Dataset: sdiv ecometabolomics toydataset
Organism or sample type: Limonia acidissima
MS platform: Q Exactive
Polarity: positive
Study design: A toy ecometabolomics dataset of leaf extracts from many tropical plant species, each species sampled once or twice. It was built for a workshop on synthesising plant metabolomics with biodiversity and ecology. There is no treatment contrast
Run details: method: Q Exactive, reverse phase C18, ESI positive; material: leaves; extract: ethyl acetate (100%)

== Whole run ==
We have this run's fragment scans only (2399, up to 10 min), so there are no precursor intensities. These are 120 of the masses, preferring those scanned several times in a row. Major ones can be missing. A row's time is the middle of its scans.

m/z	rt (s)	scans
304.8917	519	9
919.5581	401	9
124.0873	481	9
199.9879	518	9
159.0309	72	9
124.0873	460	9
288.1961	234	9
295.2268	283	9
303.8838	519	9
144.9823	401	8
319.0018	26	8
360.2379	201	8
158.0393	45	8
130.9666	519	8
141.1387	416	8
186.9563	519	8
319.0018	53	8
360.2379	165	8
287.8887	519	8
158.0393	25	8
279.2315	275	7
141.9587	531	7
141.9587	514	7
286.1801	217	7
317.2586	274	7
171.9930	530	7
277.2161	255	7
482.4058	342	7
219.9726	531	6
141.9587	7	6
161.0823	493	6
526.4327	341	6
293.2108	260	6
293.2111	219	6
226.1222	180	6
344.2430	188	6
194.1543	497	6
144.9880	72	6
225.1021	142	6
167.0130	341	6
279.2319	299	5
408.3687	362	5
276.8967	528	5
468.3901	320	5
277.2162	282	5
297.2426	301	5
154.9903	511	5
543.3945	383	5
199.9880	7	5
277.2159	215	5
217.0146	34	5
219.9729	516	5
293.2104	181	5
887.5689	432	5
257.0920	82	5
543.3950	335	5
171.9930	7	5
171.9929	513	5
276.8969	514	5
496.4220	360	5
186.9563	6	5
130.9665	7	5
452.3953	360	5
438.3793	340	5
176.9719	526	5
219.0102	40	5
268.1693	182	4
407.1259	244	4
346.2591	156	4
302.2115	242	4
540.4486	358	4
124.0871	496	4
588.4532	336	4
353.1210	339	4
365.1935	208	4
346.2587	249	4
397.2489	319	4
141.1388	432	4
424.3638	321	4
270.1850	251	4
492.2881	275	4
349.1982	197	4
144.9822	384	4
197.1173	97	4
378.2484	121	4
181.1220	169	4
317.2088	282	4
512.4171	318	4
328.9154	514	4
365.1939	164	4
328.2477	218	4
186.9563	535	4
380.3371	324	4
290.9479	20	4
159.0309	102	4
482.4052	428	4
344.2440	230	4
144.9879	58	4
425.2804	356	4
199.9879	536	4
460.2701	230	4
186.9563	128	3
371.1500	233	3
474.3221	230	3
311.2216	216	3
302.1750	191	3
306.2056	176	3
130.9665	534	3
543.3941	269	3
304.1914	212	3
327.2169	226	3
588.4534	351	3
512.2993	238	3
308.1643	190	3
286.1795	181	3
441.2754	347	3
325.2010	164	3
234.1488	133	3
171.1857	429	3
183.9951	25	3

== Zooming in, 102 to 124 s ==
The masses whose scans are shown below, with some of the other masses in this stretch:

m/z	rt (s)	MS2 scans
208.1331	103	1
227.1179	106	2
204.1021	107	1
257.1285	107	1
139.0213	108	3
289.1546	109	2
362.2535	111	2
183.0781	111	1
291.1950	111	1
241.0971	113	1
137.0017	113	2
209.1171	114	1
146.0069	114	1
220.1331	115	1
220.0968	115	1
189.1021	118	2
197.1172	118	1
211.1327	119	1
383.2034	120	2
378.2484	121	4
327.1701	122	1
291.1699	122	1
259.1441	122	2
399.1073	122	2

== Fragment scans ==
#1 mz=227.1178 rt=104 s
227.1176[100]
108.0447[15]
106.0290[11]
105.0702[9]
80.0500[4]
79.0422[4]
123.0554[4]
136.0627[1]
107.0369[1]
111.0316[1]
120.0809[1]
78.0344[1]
Composition C14H15N2O+; not identified further. (p = 1.00). Likely class: Pyridines and derivatives.
Assigned peaks:
79.0422 C5H5N+•
80.0500 C5H6N+
105.0702 C8H9+
106.0290 C6H4NO+
108.0447 C6H6NO+
120.0809 C8H10N+
123.0554 C6H7N2O+
227.1176 C14H15N2O+ (precursor)

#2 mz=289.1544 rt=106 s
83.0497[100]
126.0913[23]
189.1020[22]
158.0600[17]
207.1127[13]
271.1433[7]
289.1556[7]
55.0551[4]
Ion C16H21N2O3+, likely [M+H]+ of C16H20N2O3; structure open. (p = 0.87).
Assigned peaks:
83.0497 C5H7O+
126.0913 C7H12NO+
158.0600 C10H8NO+
189.1020 C11H13N2O+
207.1127 C11H15N2O2+ (loss of C5H6O)
271.1433 C16H19N2O2+ (loss of H2O)
289.1556 C16H21N2O3+ (precursor)

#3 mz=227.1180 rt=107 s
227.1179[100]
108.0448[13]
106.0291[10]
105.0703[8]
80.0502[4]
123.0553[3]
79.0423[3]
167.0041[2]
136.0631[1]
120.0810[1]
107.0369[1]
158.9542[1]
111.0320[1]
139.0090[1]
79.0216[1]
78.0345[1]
Composition C14H15N2O+; not identified further. (p = 1.00). Likely class: Pyridines and derivatives.
Assigned peaks:
79.0423 C5H5N+•
80.0502 C5H6N+
105.0703 C8H9+
106.0291 C6H4NO+
108.0448 C6H6NO+
120.0810 C8H10N+
123.0553 C6H7N2O+
136.0631 C7H8N2O+•
227.1179 C14H15N2O+ (precursor)

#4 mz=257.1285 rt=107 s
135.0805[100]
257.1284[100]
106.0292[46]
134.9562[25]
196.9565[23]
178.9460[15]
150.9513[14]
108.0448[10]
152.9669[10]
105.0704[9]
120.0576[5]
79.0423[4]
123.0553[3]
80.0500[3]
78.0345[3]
Composition C15H17N2O2+; not identified further. (p = 1.00). Likely class: Pyridines and derivatives.
Assigned peaks:
105.0704 C8H9+
106.0292 C6H4NO+
108.0448 C6H6NO+
135.0805 C9H11O+
257.1284 C15H17N2O2+ (precursor)

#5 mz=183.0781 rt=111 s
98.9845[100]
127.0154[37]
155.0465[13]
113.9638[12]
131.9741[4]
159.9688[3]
C6H15O4P, seen as [M+H]+; assigned to Triethyl phosphate, CCOP(=O)(OCC)OCC. (p = 0.97). Likely class: Organic phosphoric acids and derivatives.
Assigned peaks:
98.9845 H4O4P+ (loss of C6H12)
127.0154 C2H8O4P+ (loss of C4H8)
155.0465 C4H12O4P+ (loss of C2H4)
Chance of each structure for C6H15O4P [M+H]+:
Triethyl phosphate, CCOP(=O)(OCC)OCC (97%)
not listed (3%)

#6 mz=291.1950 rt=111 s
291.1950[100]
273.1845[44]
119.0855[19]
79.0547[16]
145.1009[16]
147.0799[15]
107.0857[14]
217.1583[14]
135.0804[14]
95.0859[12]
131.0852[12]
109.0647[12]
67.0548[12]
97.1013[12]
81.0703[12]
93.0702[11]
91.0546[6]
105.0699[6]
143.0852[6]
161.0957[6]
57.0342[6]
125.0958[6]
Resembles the [M+H-H2O]+ spectrum of FA 18:3;O2 (m/z 293.2111); the precursor differs by -H2. 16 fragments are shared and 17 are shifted. Ion formula C18H27O3+. The link is tentative.
Assigned peaks:
57.0342 C3H5O+
67.0548 C5H7+
79.0547 C6H7+
81.0703 C6H9+
91.0546 C7H7+
93.0702 C7H9+
95.0859 C7H11+
97.1013 C7H13+
105.0699 C8H9+
107.0857 C8H11+
109.0647 C7H9O+
119.0855 C9H11+
125.0958 C8H13O+
131.0852 C10H11+
135.0804 C9H11O+
143.0852 C11H11+
145.1009 C11H13+
147.0799 C10H11O+
161.0957 C11H13O+
273.1845 C18H25O2+ (loss of H2O)
291.1950 C18H27O3+ (precursor)

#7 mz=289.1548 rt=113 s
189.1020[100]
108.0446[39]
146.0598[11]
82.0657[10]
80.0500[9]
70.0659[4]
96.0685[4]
Ion C16H21N2O3+, likely [M+H]+ of C16H20N2O3; structure open. A better scan would help confirm this. (p = 0.75).
Assigned peaks:
70.0659 C4H8N+
80.0500 C5H6N+
82.0657 C5H8N+
108.0446 C6H6NO+
146.0598 C9H8NO+
189.1020 C11H13N2O+

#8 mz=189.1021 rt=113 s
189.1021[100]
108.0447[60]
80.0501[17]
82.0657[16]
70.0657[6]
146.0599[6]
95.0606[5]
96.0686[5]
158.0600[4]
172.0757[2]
Composition C11H13N2O+; not identified further. (p = 0.99).
Assigned peaks:
70.0657 C4H8N+
80.0501 C5H6N+
82.0657 C5H8N+
95.0606 C5H7N2+ (loss of C6H6O)
108.0447 C6H6NO+ (loss of C5H7N)
146.0599 C9H8NO+ (loss of C2H5N)
158.0600 C10H8NO+ (loss of CH5N)
189.1021 C11H13N2O+ (precursor)

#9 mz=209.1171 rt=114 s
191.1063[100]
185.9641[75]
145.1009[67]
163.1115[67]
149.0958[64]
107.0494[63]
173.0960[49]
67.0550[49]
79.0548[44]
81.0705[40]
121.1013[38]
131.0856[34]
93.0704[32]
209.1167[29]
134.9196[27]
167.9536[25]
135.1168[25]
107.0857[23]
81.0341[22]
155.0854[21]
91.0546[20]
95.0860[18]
Composition C12H17O3+; not identified further. (p = 1.00).
Assigned peaks:
67.0550 C5H7+
79.0548 C6H7+
81.0341 C5H5O+
81.0705 C6H9+
91.0546 C7H7+
93.0704 C7H9+
95.0860 C7H11+
107.0494 C7H7O+
107.0857 C8H11+
121.1013 C9H13+ (loss of C3H4O3)
131.0856 C10H11+ (loss of C2H6O3)
135.1168 C10H15+ (loss of C2H2O3)
145.1009 C11H13+ (loss of CH2O2 + H2O)
149.0958 C10H13O+ (loss of C2H4O2)
155.0854 C12H11+ (loss of 3 H2O)
163.1115 C11H15O+ (loss of CH2O2)
173.0960 C12H13O+ (loss of 2 H2O)
191.1063 C12H15O2+ (loss of H2O)
209.1167 C12H17O3+ (precursor)

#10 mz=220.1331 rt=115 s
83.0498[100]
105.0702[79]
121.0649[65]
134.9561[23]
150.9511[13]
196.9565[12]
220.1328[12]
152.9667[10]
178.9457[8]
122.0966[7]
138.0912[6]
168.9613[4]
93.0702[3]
Composition C13H18NO2+; not identified further. (p = 0.96).
Assigned peaks:
83.0498 C5H7O+
105.0702 C8H9+
121.0649 C8H9O+ (loss of C5H9NO)
122.0966 C8H12N+ (loss of C5H6O2)
138.0912 C8H12NO+ (loss of C5H6O)
220.1328 C13H18NO2+ (precursor)

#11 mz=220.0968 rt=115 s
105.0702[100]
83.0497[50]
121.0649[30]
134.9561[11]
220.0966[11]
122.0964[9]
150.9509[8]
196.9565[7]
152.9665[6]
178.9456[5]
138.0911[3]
Tentative composition C12H14NO3+. (p = 0.86).
Assigned peaks:
83.0497 C5H7O+
105.0702 C8H9+
121.0649 C8H9O+ (loss of C4H5NO2)
122.0964 C8H12N+ (loss of C4H2O3)
220.0966 C12H14NO3+ (precursor)

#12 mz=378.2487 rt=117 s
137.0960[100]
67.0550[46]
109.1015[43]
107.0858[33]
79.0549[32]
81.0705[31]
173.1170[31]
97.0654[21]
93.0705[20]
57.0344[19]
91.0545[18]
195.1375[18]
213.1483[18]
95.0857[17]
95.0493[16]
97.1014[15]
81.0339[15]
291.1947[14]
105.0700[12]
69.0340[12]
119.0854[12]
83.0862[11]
Ion C18H36NO7+, likely [M+NH4]+ of C18H32O7; structure open. (p = 0.97).
Assigned peaks:
57.0344 C3H5O+
67.0550 C5H7+
69.0340 C4H5O+
79.0549 C6H7+
81.0339 C5H5O+
81.0705 C6H9+
83.0862 C6H11+
91.0545 C7H7+
93.0705 C7H9+
95.0493 C6H7O+
95.0857 C7H11+
97.0654 C6H9O+
97.1014 C7H13+
105.0700 C8H9+
107.0858 C8H11+
109.1015 C8H13+
119.0854 C9H11+
137.0960 C9H13O+
173.1170 C9H17O3+
195.1375 C12H19O2+
213.1483 C12H21O3+

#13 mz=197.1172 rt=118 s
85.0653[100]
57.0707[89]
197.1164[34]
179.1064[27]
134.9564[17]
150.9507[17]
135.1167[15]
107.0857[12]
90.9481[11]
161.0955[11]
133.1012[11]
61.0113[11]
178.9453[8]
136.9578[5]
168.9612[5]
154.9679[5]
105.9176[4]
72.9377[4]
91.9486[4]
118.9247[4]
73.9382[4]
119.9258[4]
Composition C11H17O3+; not identified further. (p = 0.99).
Assigned peaks:
57.0707 C4H9+
85.0653 C5H9O+
107.0857 C8H11+ (loss of C3H6O3)
133.1012 C10H13+ (loss of CH2O2 + H2O)
135.1167 C10H15+ (loss of CH2O3)
161.0955 C11H13O+ (loss of 2 H2O)
179.1064 C11H15O2+ (loss of H2O)
197.1164 C11H17O3+ (precursor)

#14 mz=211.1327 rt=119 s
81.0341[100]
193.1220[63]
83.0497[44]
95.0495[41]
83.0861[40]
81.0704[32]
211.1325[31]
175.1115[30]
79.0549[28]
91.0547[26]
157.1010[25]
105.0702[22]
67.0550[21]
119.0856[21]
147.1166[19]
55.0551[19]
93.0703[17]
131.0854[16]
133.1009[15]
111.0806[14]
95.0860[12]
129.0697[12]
Composition C12H19O3+; not identified further. (p = 1.00).
Assigned peaks:
55.0551 C4H7+
67.0550 C5H7+
79.0549 C6H7+
81.0341 C5H5O+
81.0704 C6H9+
83.0497 C5H7O+
83.0861 C6H11+
91.0547 C7H7+
93.0703 C7H9+
95.0495 C6H7O+
95.0860 C7H11+
105.0702 C8H9+
111.0806 C7H11O+
119.0856 C9H11+ (loss of C3H8O3)
129.0697 C10H9+
131.0854 C10H11+
133.1009 C10H13+ (loss of C2H6O3)
147.1166 C11H15+ (loss of CH2O2 + H2O)
157.1010 C12H13+ (loss of 3 H2O)
175.1115 C12H15O+ (loss of 2 H2O)
193.1220 C12H17O2+ (loss of H2O)
211.1325 C12H19O3+ (precursor)

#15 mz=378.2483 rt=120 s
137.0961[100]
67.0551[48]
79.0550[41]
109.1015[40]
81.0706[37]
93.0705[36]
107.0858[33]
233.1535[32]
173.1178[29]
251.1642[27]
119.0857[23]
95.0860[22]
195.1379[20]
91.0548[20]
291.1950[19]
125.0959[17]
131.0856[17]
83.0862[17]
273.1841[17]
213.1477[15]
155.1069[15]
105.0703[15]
Ion C18H36NO7+, likely [M+NH4]+ of C18H32O7; structure open. (p = 0.97).
Assigned peaks:
67.0551 C5H7+
79.0550 C6H7+
81.0706 C6H9+
83.0862 C6H11+
91.0548 C7H7+
93.0705 C7H9+
95.0860 C7H11+
105.0703 C8H9+
107.0858 C8H11+
109.1015 C8H13+
119.0857 C9H11+
125.0959 C8H13O+
131.0856 C10H11+
137.0961 C9H13O+
155.1069 C9H15O2+
173.1178 C9H17O3+
195.1379 C12H19O2+
213.1477 C12H21O3+
233.1535 C15H21O2+
251.1642 C15H23O3+

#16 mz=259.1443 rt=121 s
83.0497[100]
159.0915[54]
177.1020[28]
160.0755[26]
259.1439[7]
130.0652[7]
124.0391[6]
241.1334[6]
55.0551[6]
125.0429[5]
Ion C15H19N2O2+, likely [M+H]+ of C15H18N2O2; structure open. (p = 1.00). Likely class: Indoles and derivatives.
Assigned peaks:
55.0551 C4H7+
83.0497 C5H7O+
124.0391 C6H6NO2+
130.0652 C9H8N+
159.0915 C10H11N2+
160.0755 C10H10NO+ (loss of C5H9NO)
177.1020 C10H13N2O+ (loss of C5H6O)
241.1334 C15H17N2O+ (loss of H2O)
259.1439 C15H19N2O2+ (precursor)
Chance of each structure for C15H18N2O2 [M+H]+:
CC(C)=CC(=O)NCCc1c[nH]c2ccc(O)cc12 (in silico) (12%)
not listed (88%)

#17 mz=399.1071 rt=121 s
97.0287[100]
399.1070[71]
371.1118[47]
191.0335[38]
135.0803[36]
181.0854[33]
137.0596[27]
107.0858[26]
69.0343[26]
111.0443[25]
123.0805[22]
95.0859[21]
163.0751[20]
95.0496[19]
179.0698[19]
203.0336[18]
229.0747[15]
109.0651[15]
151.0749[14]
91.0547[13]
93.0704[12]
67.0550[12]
Ion C21H19O8+, likely [M+H]+ of C21H18O8; structure open. (p = 0.78).
Assigned peaks:
67.0550 C5H7+
69.0343 C4H5O+
91.0547 C7H7+
93.0704 C7H9+
95.0496 C6H7O+
95.0859 C7H11+
97.0287 C5H5O2+
107.0858 C8H11+
109.0651 C7H9O+
111.0443 C6H7O2+
123.0805 C8H11O+
135.0803 C9H11O+
137.0596 C8H9O2+
151.0749 C9H11O2+
163.0751 C10H11O2+
179.0698 C10H11O3+
181.0854 C10H13O3+
191.0335 C10H7O4+
203.0336 C11H7O4+
371.1118 C20H19O7+ (loss of CO)
399.1070 C21H19O8+ (precursor)

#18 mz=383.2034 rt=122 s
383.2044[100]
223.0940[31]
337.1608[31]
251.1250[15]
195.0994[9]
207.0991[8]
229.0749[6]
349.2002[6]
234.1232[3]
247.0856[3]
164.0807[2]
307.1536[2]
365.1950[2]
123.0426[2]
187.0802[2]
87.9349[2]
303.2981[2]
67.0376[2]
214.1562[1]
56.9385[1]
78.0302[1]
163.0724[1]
Elutes with scan 12, and together they fit one molecule, C18H32O7, as [M+NH4]+ there and [M+Na]+ here. The ion is then C18H32NaO7+.
Assigned peaks:
123.0426 C5H8NaO2+
163.0724 C8H12NaO2+
195.0994 C9H16NaO3+
207.0991 C10H16NaO3+
223.0940 C10H16NaO4+
251.1250 C12H20NaO4+
337.1608 C16H26NaO6+ (loss of C2H6O)
365.1950 C18H30NaO6+ (loss of H2O)
383.2044 C18H32NaO7+ (precursor)

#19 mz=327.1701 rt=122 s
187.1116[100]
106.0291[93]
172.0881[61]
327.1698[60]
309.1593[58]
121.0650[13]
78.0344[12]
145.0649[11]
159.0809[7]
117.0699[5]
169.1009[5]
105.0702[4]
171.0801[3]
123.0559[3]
Ion C19H23N2O3+, likely [M+H]+ of C19H22N2O3; structure open. (p = 0.95).
Assigned peaks:
78.0344 C5H4N+
105.0702 C8H9+
106.0291 C6H4NO+
117.0699 C9H9+
121.0650 C8H9O+
145.0649 C10H9O+
159.0809 C11H11O+
169.1009 C13H13+
172.0881 C12H12O+•
187.1116 C13H15O+
309.1593 C19H21N2O2+ (loss of H2O)
327.1698 C19H23N2O3+ (precursor)

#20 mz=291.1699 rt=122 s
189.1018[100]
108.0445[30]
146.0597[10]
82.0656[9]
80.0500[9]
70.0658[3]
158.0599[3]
Tentative composition C16H23N2O3+. (p = 0.61).
Assigned peaks:
80.0500 C5H6N+
82.0656 C5H8N+
108.0445 C6H6NO+
146.0597 C9H8NO+
189.1018 C11H13N2O+

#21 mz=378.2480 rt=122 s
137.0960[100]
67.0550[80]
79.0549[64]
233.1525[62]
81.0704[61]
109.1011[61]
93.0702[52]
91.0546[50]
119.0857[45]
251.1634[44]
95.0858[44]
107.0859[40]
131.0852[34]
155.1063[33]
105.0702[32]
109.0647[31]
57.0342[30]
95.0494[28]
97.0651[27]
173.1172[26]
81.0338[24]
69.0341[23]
Ion C18H36NO7+, likely [M+NH4]+ of C18H32O7; structure open. (p = 0.97).
Assigned peaks:
57.0342 C3H5O+
67.0550 C5H7+
69.0341 C4H5O+
79.0549 C6H7+
81.0338 C5H5O+
81.0704 C6H9+
91.0546 C7H7+
93.0702 C7H9+
95.0494 C6H7O+
95.0858 C7H11+
97.0651 C6H9O+
105.0702 C8H9+
107.0859 C8H11+
109.0647 C7H9O+
109.1011 C8H13+
119.0857 C9H11+
131.0852 C10H11+
137.0960 C9H13O+
155.1063 C9H15O2+
173.1172 C9H17O3+
251.1634 C15H23O3+

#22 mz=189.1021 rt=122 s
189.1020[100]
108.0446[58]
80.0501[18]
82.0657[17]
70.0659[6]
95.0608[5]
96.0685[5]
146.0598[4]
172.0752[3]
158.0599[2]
Composition C11H13N2O+; not identified further. (p = 0.99).
Assigned peaks:
70.0659 C4H8N+
80.0501 C5H6N+
82.0657 C5H8N+
95.0608 C5H7N2+ (loss of C6H6O)
108.0446 C6H6NO+ (loss of C5H7N)
146.0598 C9H8NO+ (loss of C2H5N)
158.0599 C10H8NO+ (loss of CH5N)
172.0752 C11H10NO+ (loss of NH3)
189.1020 C11H13N2O+ (precursor)

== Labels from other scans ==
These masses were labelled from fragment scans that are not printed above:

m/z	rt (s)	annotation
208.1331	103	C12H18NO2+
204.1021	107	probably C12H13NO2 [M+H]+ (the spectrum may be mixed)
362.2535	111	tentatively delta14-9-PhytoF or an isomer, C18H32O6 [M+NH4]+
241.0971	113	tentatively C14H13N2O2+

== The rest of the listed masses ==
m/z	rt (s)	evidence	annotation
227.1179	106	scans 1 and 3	C14H15N2O+
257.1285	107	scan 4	C15H17N2O2+
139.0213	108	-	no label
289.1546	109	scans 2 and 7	probably C16H20N2O3 [M+H]+
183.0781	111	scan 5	Triethyl phosphate, C6H15O4P [M+H]+, usually a lab contaminant
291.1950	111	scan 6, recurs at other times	C18H27O3+ (perhaps background, or a peak's tail)
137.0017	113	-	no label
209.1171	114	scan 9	C12H17O3+
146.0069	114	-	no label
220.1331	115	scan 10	C13H18NO2+
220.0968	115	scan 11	tentatively C12H14NO3+
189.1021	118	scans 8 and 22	C11H13N2O+
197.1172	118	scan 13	C11H17O3+
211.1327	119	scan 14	C12H19O3+
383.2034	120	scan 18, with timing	probably [M+Na]+ of the molecule that gives 378.2484 (C18H32O7)
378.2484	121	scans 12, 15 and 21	probably C18H32O7 [M+NH4]+
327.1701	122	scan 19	probably C19H22N2O3 [M+H]+
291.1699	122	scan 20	tentatively C16H23N2O3+
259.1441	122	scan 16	probably C15H18N2O2 [M+H]+
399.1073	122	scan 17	probably C21H18O8 [M+H]+

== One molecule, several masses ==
- At 121 s, 2 masses probably come from one molecule, C18H32O7: 378.2484 [M+NH4]+ and 383.2034 [M+Na]+.